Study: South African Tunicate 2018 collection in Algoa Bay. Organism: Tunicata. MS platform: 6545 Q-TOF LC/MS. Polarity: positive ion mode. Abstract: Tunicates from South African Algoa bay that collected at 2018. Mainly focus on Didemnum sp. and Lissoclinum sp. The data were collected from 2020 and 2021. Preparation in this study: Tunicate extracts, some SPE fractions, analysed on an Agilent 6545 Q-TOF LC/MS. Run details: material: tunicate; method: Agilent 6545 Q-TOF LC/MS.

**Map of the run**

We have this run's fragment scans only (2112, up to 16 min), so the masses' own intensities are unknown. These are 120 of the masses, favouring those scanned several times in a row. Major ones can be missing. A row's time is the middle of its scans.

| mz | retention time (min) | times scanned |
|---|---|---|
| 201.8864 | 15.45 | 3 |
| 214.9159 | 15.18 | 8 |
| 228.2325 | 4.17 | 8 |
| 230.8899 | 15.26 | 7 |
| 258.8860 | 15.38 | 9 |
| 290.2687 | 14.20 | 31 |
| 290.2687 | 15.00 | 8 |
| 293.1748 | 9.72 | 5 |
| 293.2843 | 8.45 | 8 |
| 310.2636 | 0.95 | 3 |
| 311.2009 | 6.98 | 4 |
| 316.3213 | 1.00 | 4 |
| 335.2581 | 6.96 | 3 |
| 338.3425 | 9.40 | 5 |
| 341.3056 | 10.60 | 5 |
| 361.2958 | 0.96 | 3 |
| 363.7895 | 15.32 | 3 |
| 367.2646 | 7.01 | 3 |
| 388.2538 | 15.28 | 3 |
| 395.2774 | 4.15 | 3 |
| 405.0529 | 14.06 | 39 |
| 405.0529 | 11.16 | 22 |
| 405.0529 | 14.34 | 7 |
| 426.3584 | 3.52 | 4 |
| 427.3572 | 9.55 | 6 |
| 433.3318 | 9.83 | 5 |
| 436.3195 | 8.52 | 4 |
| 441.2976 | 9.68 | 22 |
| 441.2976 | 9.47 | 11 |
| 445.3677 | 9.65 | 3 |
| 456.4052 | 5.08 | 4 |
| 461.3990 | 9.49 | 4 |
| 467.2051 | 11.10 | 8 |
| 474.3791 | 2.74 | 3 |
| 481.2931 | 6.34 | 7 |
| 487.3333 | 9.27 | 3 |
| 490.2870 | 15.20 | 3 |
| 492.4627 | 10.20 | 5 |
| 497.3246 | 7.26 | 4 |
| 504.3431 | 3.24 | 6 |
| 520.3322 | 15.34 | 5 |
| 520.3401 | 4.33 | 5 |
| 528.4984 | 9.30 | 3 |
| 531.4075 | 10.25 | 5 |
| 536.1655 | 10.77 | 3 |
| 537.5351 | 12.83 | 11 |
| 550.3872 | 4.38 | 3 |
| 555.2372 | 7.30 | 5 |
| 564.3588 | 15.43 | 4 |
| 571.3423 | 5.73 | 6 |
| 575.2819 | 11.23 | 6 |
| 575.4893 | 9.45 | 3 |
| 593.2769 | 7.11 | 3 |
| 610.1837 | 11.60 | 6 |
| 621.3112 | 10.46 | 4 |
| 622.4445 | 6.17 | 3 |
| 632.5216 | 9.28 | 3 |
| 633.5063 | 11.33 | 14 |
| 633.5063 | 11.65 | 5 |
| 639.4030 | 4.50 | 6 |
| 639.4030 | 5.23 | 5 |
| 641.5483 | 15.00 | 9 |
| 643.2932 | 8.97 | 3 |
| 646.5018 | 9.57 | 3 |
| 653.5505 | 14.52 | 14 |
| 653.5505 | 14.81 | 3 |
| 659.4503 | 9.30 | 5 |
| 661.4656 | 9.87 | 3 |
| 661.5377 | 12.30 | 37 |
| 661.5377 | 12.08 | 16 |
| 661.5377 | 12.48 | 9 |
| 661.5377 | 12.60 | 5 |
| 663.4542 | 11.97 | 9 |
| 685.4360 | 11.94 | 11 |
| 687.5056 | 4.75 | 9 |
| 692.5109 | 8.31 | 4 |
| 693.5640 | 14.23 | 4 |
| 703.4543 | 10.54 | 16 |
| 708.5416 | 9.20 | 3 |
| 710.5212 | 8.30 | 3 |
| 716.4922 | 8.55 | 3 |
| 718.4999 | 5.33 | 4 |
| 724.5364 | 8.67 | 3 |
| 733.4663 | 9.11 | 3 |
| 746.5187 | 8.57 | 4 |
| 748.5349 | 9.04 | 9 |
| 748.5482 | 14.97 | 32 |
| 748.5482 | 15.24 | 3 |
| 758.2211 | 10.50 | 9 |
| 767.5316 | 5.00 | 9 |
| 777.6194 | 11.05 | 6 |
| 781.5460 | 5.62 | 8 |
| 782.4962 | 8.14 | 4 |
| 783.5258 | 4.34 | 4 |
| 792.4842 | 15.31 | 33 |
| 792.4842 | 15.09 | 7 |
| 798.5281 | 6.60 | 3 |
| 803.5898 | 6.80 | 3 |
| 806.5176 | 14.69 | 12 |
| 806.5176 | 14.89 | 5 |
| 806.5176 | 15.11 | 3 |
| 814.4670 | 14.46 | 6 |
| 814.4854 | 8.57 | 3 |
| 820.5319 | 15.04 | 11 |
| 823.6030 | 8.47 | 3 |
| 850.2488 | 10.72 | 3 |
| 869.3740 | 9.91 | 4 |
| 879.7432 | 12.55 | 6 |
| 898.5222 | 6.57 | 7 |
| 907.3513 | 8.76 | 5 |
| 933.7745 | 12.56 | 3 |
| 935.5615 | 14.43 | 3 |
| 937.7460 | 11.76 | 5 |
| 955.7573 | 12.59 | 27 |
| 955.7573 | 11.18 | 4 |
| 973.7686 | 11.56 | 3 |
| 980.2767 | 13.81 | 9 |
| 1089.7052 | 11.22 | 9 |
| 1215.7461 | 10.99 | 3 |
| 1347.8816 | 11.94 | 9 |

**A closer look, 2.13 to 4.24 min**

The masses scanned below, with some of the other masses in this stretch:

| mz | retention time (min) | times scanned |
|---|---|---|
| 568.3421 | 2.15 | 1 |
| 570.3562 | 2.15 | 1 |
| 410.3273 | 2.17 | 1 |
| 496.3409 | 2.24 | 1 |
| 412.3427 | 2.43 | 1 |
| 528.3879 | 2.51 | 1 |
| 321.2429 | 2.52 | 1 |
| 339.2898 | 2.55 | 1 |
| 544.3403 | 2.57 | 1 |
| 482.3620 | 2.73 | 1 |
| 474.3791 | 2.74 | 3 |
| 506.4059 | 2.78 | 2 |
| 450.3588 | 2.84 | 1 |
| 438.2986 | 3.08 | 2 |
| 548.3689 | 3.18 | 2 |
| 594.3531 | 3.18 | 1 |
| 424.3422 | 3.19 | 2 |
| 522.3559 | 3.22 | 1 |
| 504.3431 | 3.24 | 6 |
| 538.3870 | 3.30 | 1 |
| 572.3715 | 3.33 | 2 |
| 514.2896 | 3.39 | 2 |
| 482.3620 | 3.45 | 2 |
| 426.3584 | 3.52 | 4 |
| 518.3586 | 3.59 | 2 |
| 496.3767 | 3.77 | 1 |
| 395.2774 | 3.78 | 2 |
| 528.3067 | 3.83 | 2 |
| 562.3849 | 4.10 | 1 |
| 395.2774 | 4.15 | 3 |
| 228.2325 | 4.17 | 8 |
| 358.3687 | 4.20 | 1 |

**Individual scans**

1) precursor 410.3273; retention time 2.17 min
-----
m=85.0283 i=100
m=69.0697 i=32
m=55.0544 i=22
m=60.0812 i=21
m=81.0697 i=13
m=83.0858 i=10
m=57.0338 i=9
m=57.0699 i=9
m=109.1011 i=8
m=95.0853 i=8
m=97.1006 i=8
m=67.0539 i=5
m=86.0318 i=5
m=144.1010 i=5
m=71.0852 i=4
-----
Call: A weak lead: CAR 17:2, C24H43NO4, [M+H]+.
Peaks: 144.1010: C7H14NO2+; 109.1011: C8H13+; 97.1006: C7H13+; 95.0853: C7H11+; 85.0283: C4H5O2+; 83.0858: C6H11+; 81.0697: C6H9+; 71.0852: C5H11+; 69.0697: C5H9+; 67.0539: C5H7+; 60.0812: C3H10N+; 57.0699: C4H9+; 57.0338: C3H5O+; 55.0544: C4H7+

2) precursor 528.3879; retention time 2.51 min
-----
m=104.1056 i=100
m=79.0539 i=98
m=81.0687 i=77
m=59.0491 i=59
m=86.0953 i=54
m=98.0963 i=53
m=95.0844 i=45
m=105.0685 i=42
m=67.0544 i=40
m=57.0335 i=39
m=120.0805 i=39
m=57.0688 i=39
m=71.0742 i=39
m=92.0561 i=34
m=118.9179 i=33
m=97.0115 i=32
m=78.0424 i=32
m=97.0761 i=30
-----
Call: Low-mass fragments fit 120.0805 C8H10N+, 98.0963 C6H12N+, 97.0761 C5H9N2+, 79.0539 C6H7+, 67.0544 C5H7+, 59.0491 C3H7O+, 57.0335 C3H5O+. Often a marker: 120.0805 (phenylalanine immonium); isomers are possible. Formula: undetermined. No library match.

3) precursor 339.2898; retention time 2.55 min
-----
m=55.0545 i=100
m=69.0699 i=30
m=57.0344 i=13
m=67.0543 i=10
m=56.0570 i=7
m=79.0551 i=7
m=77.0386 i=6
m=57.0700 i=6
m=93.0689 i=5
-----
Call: C21H39O3+; most likely C21H38O3 as [M+H]+. No structure assigned.
Peaks: 93.0689: C7H9+; 79.0551: C6H7+; 77.0386: C6H5+; 69.0699: C5H9+; 67.0543: C5H7+; 57.0700: C4H9+; 57.0344: C3H5O+; 55.0545: C4H7+
Ranked candidates for C21H38O3 [M+H]+: Glycidyl oleate, CCCCCCCCC=CCCCCCCCC(=O)OCC1CO1: 0.30; none of these: 0.70

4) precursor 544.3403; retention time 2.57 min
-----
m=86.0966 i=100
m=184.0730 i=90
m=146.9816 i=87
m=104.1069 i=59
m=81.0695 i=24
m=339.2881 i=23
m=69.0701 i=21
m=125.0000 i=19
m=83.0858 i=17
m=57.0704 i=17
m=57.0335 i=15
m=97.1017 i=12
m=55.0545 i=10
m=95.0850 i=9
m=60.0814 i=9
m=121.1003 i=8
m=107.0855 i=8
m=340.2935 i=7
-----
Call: Likely the lipid LPC 18:1 (C26H52NO7P, [M+Na]+).
Peaks: 146.9816: C2H5NaO4P+; 121.1003: C9H13+; 107.0855: C8H11+; 104.1069: C5H14NO+; 97.1017: C7H13+; 95.0850: C7H11+; 86.0966: C5H12N+; 83.0858: C6H11+; 81.0695: C6H9+; 69.0701: C5H9+; 60.0814: C3H10N+; 57.0704: C4H9+; 57.0335: C3H5O+; 55.0545: C4H7+

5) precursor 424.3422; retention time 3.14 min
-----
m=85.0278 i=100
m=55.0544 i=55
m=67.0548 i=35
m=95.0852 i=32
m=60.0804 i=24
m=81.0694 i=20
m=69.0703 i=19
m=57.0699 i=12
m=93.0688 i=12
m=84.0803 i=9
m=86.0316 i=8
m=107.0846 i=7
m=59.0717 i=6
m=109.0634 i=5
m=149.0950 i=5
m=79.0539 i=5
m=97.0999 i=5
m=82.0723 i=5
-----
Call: Composition C25H46NO4+; not identified further.
Peaks: 107.0846: C8H11+; 95.0852: C7H11+; 85.0278: C4H5O2+; 84.0803: C5H10N+; 81.0694: C6H9+; 79.0539: C6H7+; 69.0703: C5H9+; 67.0548: C5H7+; 60.0804: C3H10N+; 57.0699: C4H9+; 55.0544: C4H7+

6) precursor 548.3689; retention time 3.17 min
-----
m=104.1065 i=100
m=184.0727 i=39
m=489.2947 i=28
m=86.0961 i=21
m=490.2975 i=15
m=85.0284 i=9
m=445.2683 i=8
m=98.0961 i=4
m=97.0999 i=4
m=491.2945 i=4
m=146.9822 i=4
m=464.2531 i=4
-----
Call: C26H56NNaO7P+; most likely C26H56NO7P as [M+Na]+. No structure assigned.
Peaks: 489.2947: C23H47NaO7P+ loss of C3H9N; 445.2683: C21H43NaO6P+ loss of C5H13NO; 146.9822: C2H5NaO4P+; 104.1065: C5H14NO+; 98.0961: C6H12N+; 86.0961: C5H12N+; 85.0284: C4H5O2+

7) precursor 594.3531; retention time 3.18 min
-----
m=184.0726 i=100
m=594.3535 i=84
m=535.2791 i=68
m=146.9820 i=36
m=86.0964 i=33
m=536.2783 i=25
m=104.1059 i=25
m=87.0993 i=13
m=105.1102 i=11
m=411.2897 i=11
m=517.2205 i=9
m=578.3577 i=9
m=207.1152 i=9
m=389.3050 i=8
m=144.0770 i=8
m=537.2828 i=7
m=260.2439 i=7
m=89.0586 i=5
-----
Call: Best ion formula, uncertain: C30H54NNaO7P+.
Peaks: 594.3535: C30H54NNaO7P+ (precursor); 535.2791: C27H45NaO7P+ loss of C3H9N; 411.2897: C27H39O3+; 389.3050: C25H41O3+; 146.9820: C2H5NaO4P+; 104.1059: C5H14NO+; 86.0964: C5H12N+

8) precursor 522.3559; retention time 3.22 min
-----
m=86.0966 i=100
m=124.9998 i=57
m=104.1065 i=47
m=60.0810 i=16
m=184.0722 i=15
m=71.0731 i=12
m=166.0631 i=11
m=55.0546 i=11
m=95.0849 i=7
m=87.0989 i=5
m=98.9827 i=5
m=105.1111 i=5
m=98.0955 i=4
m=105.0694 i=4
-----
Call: Composition C26H53NO7P+; not identified further.
Peaks: 184.0722: C5H15NO4P+; 166.0631: C5H13NO3P+; 124.9998: C2H6O4P+; 105.0694: C8H9+; 104.1065: C5H14NO+; 98.0955: C6H12N+; 95.0849: C7H11+; 86.0966: C5H12N+; 60.0810: C3H10N+; 55.0546: C4H7+

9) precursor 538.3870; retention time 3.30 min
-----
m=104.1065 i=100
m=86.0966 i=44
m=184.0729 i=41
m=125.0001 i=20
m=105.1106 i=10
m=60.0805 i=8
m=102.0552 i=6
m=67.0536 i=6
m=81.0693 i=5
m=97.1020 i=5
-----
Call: C27H57NO7P+; most likely C27H56NO7P as [M+H]+. No structure assigned.
Peaks: 184.0729: C5H15NO4P+; 125.0001: C2H6O4P+; 104.1065: C5H14NO+; 102.0552: C4H8NO2+; 97.1020: C7H13+; 86.0966: C5H12N+; 81.0693: C6H9+; 67.0536: C5H7+; 60.0805: C3H10N+

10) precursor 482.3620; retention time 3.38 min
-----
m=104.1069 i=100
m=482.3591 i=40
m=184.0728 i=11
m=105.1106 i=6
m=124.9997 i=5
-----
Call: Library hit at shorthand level: LPC O-16:0 | C24H52NO6P | [M+H]+. Alternative with the same formula: PC O-16:0.
Peaks: 482.3591: C24H53NO6P+ (precursor); 184.0728: C5H15NO4P+; 124.9997: C2H6O4P+; 104.1069: C5H14NO+

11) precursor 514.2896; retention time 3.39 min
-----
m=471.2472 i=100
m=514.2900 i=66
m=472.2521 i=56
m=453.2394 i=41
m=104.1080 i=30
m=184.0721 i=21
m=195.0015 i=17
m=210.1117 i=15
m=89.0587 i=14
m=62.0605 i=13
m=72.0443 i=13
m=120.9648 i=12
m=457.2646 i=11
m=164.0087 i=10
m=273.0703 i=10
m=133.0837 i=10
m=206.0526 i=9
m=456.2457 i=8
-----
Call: A weak lead: LPE 19:2, C24H46NO7P, [M+Na]+.
Peaks: 514.2900: C24H46NNaO7P+ (precursor); 471.2472: C22H41NaO7P+ loss of C2H5N; 456.2457: C21H40NNaO6P+ loss of C3H6O; 453.2394: C22H39NaO6P+ loss of C2H7NO; 210.1117: C11H16NO3+; 164.0087: C2H8NNaO4P+; 72.0443: C3H6NO+; 62.0605: C2H8NO+

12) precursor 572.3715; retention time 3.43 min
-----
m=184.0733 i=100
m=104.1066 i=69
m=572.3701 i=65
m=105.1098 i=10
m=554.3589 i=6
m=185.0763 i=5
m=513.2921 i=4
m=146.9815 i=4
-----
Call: A weak lead: LPC 22:4, C30H54NO7P, [M+H]+.
Peaks: 572.3701: C30H55NO7P+ (precursor); 554.3589: C30H53NO6P+ loss of H2O; 184.0733: C5H15NO4P+; 104.1066: C5H14NO+

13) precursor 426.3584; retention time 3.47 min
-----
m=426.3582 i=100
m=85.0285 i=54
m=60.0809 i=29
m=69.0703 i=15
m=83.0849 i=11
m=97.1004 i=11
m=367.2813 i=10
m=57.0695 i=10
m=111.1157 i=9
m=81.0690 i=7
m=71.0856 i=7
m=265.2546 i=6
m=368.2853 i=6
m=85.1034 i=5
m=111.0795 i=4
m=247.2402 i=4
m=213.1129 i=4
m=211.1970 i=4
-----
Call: Fragments are those of a acylcarnitine. Mass fits CAR 18:1, C25H47NO4, as [M+H]+.
Peaks: 426.3582: C25H48NO4+ (precursor); 213.1129: C11H17O4+; 111.0795: C7H11O+; 97.1004: C7H13+; 85.0285: C4H5O2+; 83.0849: C6H11+; 81.0690: C6H9+; 71.0856: C5H11+; 69.0703: C5H9+; 60.0809: C3H10N+; 57.0695: C4H9+

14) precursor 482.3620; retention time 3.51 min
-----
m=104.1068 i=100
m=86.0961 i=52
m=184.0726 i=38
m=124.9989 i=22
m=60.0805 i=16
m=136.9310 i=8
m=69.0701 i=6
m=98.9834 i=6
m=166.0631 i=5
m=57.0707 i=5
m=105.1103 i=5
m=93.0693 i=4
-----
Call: C24H53NO6P+; most likely C24H52NO6P as [M+H]+. No structure assigned.
Peaks: 184.0726: C5H15NO4P+; 166.0631: C5H13NO3P+; 124.9989: C2H6O4P+; 104.1068: C5H14NO+; 98.9834: H4O4P+; 93.0693: C7H9+; 86.0961: C5H12N+; 69.0701: C5H9+; 60.0805: C3H10N+; 57.0707: C4H9+

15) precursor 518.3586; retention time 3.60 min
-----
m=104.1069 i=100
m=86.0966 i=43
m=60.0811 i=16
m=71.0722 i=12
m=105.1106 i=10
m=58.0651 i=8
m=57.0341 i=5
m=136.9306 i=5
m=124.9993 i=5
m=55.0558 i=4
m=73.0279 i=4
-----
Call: A weak lead: LPC O-19:3, C27H52NO6P, [M+H]+.
Peaks: 124.9993: C2H6O4P+; 104.1069: C5H14NO+; 86.0966: C5H12N+; 73.0279: C3H5O2+; 60.0811: C3H10N+; 58.0651: C3H8N+; 57.0341: C3H5O+

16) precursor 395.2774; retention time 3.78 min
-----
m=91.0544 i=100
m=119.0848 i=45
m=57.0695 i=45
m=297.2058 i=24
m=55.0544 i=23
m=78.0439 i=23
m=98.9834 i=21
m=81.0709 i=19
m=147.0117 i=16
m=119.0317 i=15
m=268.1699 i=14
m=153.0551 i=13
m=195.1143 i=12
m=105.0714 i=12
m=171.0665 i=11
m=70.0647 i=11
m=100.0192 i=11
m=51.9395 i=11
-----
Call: Low-mass fragments fit 153.0551 C8H9O3+, 119.0848 C9H11+, 91.0544 C7H7+, 70.0647 C4H8N+, 57.0695 C4H9+, 55.0544 C4H7+. Often a marker: 91.0544 (benzyl or tropylium); isomers are possible. Formula: undetermined. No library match.

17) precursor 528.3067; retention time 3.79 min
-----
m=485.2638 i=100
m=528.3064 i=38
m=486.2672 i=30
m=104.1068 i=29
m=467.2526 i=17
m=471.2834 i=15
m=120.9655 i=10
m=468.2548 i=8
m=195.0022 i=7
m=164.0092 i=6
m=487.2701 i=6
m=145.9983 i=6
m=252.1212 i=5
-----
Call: A weak lead: LPE 20:2, C25H48NO7P, [M+Na]+.
Peaks: 528.3064: C25H48NNaO7P+ (precursor); 485.2638: C23H43NaO7P+ loss of C2H5N; 471.2834: C23H45NaO6P+ loss of C2H3NO; 467.2526: C23H41NaO6P+ loss of C2H7NO; 252.1212: C11H19NNaO4+; 195.0022: C3H9NaO6P+; 145.9983: C2H6NNaO3P+; 104.1068: C5H14NO+

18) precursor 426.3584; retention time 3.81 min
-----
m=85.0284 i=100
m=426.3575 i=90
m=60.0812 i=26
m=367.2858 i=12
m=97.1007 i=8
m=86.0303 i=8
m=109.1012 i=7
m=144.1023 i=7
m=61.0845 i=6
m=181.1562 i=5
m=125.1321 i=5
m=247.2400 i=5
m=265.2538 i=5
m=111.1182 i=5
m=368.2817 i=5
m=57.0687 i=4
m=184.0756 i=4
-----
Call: acylcarnitine; CAR 18:1; C25H47NO4; [M+H]+. Double-bond position and branching are not determined.
Peaks: 426.3575: C25H48NO4+ (precursor); 367.2858: C22H39O4+ loss of C3H9N; 265.2538: C18H33O+ loss of C7H15NO3; 144.1023: C7H14NO2+; 125.1321: C9H17+; 109.1012: C8H13+; 97.1007: C7H13+; 85.0284: C4H5O2+; 60.0812: C3H10N+

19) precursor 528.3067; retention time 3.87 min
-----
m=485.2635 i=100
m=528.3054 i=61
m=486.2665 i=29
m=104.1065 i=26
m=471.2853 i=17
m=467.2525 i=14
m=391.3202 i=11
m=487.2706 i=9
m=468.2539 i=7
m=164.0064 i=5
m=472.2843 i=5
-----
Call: A weak lead: LPE 20:2, C25H48NO7P, [M+Na]+.
Peaks: 528.3054: C25H48NNaO7P+ (precursor); 485.2635: C23H43NaO7P+ loss of C2H5N; 472.2843: C24H43NO6P+; 467.2525: C23H41NaO6P+ loss of C2H7NO; 104.1065: C5H14NO+

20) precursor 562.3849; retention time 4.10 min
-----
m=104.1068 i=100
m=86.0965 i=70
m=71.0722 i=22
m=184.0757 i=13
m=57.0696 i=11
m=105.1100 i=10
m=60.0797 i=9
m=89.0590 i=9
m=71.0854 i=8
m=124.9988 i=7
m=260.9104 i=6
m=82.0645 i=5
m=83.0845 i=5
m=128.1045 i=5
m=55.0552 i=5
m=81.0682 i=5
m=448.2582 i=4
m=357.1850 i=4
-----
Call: Low-mass fragments fit 104.1068 C5H14NO+, 89.0590 C4H9O2+, 86.0965 C5H12N+, 82.0645 C5H8N+, 71.0854 C5H11+, 57.0696 C4H9+. Often a marker: 104.1068 (choline); isomers are possible. Tentative formulas, best first: C27H58NNaO7P+, score 0.24. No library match.

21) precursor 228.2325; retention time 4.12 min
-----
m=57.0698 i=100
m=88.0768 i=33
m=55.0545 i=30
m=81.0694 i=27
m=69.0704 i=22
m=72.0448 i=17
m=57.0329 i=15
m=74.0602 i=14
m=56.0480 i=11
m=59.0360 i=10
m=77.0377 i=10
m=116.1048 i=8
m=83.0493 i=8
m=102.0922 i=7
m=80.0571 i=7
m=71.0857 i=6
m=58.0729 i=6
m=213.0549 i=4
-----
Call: Tentatively Tetradecanamide, CCCCCCCCCCCCCC(N)=O or a related isomer (C14H29NO, [M+H]+).
Peaks: 102.0922: C5H12NO+ loss of C9H18; 83.0493: C5H7O+; 81.0694: C6H9+; 74.0602: C3H8NO+ loss of C11H22; 72.0448: C3H6NO+ loss of C11H24; 71.0857: C5H11+ loss of C9H19NO; 69.0704: C5H9+ loss of C9H21NO; 57.0698: C4H9+ loss of C10H21NO; 57.0329: C3H5O+ loss of C11H25N; 55.0545: C4H7+ loss of C10H23NO

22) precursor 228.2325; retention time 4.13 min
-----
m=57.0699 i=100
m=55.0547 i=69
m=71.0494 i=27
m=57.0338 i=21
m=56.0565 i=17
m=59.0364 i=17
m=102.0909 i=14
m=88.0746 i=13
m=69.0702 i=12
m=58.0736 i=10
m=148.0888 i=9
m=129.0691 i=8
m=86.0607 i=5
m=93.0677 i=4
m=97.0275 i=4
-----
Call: Tentatively Tetradecanamide, CCCCCCCCCCCCCC(N)=O or a related isomer (C14H29NO, [M+H]+).
Peaks: 102.0909: C5H12NO+ loss of C9H18; 86.0607: C4H8NO+ loss of C10H22; 71.0494: C4H7O+ loss of C10H23N; 69.0702: C5H9+ loss of C9H21NO; 57.0699: C4H9+ loss of C10H21NO; 57.0338: C3H5O+ loss of C11H25N; 55.0547: C4H7+ loss of C10H23NO
Ranked candidates for C14H29NO [M+H]+: Tetradecanamide, CCCCCCCCCCCCCC(N)=O: 0.43; none of these: 0.57

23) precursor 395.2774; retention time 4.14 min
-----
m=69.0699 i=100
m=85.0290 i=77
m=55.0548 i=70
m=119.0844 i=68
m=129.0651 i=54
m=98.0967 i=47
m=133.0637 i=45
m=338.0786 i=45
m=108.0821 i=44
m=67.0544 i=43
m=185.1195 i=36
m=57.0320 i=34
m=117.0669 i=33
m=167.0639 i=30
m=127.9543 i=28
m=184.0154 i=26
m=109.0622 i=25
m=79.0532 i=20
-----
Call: Low-mass fragments fit 129.0651 C5H9N2O2+, 98.0967 C6H12N+, 85.0290 C4H5O2+, 69.0699 C5H9+, 67.0544 C5H7+, 55.0548 C4H7+. Formula: undetermined. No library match.

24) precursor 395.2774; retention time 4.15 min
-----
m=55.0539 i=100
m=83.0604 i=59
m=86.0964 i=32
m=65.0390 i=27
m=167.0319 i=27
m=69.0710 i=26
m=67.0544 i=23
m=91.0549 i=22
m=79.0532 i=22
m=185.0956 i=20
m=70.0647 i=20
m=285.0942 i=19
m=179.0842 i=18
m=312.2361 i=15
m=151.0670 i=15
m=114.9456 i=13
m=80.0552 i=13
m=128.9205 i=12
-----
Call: Low-mass fragments fit 91.0549 C7H7+, 86.0964 C5H12N+, 83.0604 C4H7N2+, 70.0647 C4H8N+, 67.0544 C5H7+, 65.0390 C5H5+, 55.0539 C4H7+. Often a marker: 91.0549 (benzyl or tropylium), 86.0964 (leucine or isoleucine immonium), 70.0647 (proline immonium); isomers are possible. Formula: undetermined. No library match.

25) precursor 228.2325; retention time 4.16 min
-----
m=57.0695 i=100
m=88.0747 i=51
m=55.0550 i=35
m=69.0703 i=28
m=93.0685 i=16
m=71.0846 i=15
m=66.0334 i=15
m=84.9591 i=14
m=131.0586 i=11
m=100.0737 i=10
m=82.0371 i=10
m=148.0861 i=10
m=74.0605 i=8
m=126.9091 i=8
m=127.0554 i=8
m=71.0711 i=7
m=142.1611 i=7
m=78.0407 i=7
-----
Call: Tentatively Tetradecanamide, CCCCCCCCCCCCCC(N)=O or a related isomer (C14H29NO, [M+H]+).
Peaks: 88.0747: C4H10NO+ loss of C10H20; 74.0605: C3H8NO+ loss of C11H22; 71.0846: C5H11+ loss of C9H19NO; 69.0703: C5H9+ loss of C9H21NO; 57.0695: C4H9+ loss of C10H21NO; 55.0550: C4H7+ loss of C10H23NO

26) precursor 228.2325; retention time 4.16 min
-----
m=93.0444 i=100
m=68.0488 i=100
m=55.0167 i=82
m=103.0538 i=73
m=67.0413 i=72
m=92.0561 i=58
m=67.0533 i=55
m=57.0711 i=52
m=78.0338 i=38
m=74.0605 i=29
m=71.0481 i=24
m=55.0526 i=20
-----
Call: Composition C14H30NO+; not identified further. This scan alone may not settle the call.

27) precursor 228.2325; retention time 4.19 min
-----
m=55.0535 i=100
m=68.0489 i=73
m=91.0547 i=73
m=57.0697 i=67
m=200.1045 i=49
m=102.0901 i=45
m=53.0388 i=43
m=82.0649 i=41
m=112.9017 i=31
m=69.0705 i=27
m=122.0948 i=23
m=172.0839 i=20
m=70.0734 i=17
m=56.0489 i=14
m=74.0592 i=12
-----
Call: C14H30NO+; most likely C14H29NO as [M+H]+. No structure assigned.
Peaks: 82.0649: C5H8N+; 74.0592: C3H8NO+ loss of C11H22; 69.0705: C5H9+ loss of C9H21NO; 68.0489: C4H6N+; 57.0697: C4H9+ loss of C10H21NO; 56.0489: C3H6N+ loss of C11H24O; 55.0535: C4H7+ loss of C10H23NO; 53.0388: C4H5+
Ranked candidates for C14H29NO [M+H]+: Tetradecanamide, CCCCCCCCCCCCCC(N)=O: 0.43; none of these: 0.57

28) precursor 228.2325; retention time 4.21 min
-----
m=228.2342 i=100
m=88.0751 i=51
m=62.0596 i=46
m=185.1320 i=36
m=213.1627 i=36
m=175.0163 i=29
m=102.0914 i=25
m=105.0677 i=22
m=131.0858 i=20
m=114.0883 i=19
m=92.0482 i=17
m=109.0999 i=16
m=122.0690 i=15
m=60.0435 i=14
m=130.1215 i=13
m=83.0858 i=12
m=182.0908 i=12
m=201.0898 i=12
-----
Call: Low-mass fragments fit 102.0914 C5H12NO+, 88.0751 C4H10NO+, 83.0858 C6H11+, 62.0596 C2H8NO+, 60.0435 C2H6NO+. Formula: undetermined. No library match.

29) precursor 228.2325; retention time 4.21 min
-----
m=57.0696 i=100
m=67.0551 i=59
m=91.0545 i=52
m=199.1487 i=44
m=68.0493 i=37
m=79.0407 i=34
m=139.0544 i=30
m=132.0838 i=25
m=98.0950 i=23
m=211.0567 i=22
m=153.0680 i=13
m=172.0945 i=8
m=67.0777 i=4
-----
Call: C14H30NO+; most likely C14H29NO as [M+H]+. No structure assigned.

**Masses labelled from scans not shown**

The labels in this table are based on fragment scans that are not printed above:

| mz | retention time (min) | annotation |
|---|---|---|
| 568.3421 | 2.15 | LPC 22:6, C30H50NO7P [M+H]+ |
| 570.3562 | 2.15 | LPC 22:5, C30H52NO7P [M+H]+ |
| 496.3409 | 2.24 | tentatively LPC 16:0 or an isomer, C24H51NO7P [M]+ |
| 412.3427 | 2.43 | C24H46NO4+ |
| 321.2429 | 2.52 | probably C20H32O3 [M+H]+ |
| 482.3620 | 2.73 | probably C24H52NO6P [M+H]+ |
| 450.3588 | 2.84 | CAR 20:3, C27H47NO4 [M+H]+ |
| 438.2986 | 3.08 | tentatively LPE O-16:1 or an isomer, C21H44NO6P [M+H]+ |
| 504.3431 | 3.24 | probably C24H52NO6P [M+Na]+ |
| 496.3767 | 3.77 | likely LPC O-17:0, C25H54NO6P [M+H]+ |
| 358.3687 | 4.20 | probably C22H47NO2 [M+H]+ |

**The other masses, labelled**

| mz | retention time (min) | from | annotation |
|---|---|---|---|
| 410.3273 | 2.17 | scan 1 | tentatively CAR 17:2, C24H43NO4 [M+H]+ |
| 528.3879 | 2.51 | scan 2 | not assigned |
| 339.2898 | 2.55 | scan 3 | probably C21H38O3 [M+H]+ |
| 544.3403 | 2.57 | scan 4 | likely LPC 18:1, C26H52NO7P [M+Na]+ |
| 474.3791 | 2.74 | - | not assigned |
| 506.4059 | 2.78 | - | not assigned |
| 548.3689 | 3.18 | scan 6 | probably C26H56NO7P [M+Na]+ |
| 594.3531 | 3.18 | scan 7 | tentatively C30H54NNaO7P+ |
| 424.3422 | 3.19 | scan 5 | C25H46NO4+ |
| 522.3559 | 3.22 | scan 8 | C26H53NO7P+ |
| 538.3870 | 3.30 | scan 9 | probably C27H56NO7P [M+H]+ |
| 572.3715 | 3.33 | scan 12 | tentatively LPC 22:4, C30H54NO7P [M+H]+ |
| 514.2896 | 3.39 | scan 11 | tentatively LPE 19:2, C24H46NO7P [M+Na]+ |
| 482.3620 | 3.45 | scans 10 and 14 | putatively LPC O-16:0 or an isomer, C24H52NO6P [M+H]+ |
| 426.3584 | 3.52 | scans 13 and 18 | CAR 18:1, C25H47NO4 [M+H]+ |
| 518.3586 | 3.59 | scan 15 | tentatively LPC O-19:3, C27H52NO6P [M+H]+ |
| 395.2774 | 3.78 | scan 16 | not assigned |
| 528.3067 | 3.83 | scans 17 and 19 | tentatively LPE 20:2, C25H48NO7P [M+Na]+ |
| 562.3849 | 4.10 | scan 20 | not assigned |
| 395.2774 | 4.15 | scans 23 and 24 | not assigned |
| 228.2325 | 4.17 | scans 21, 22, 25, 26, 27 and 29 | tentatively Tetradecanamide or an isomer, C14H29NO [M+H]+, usually a lab contaminant |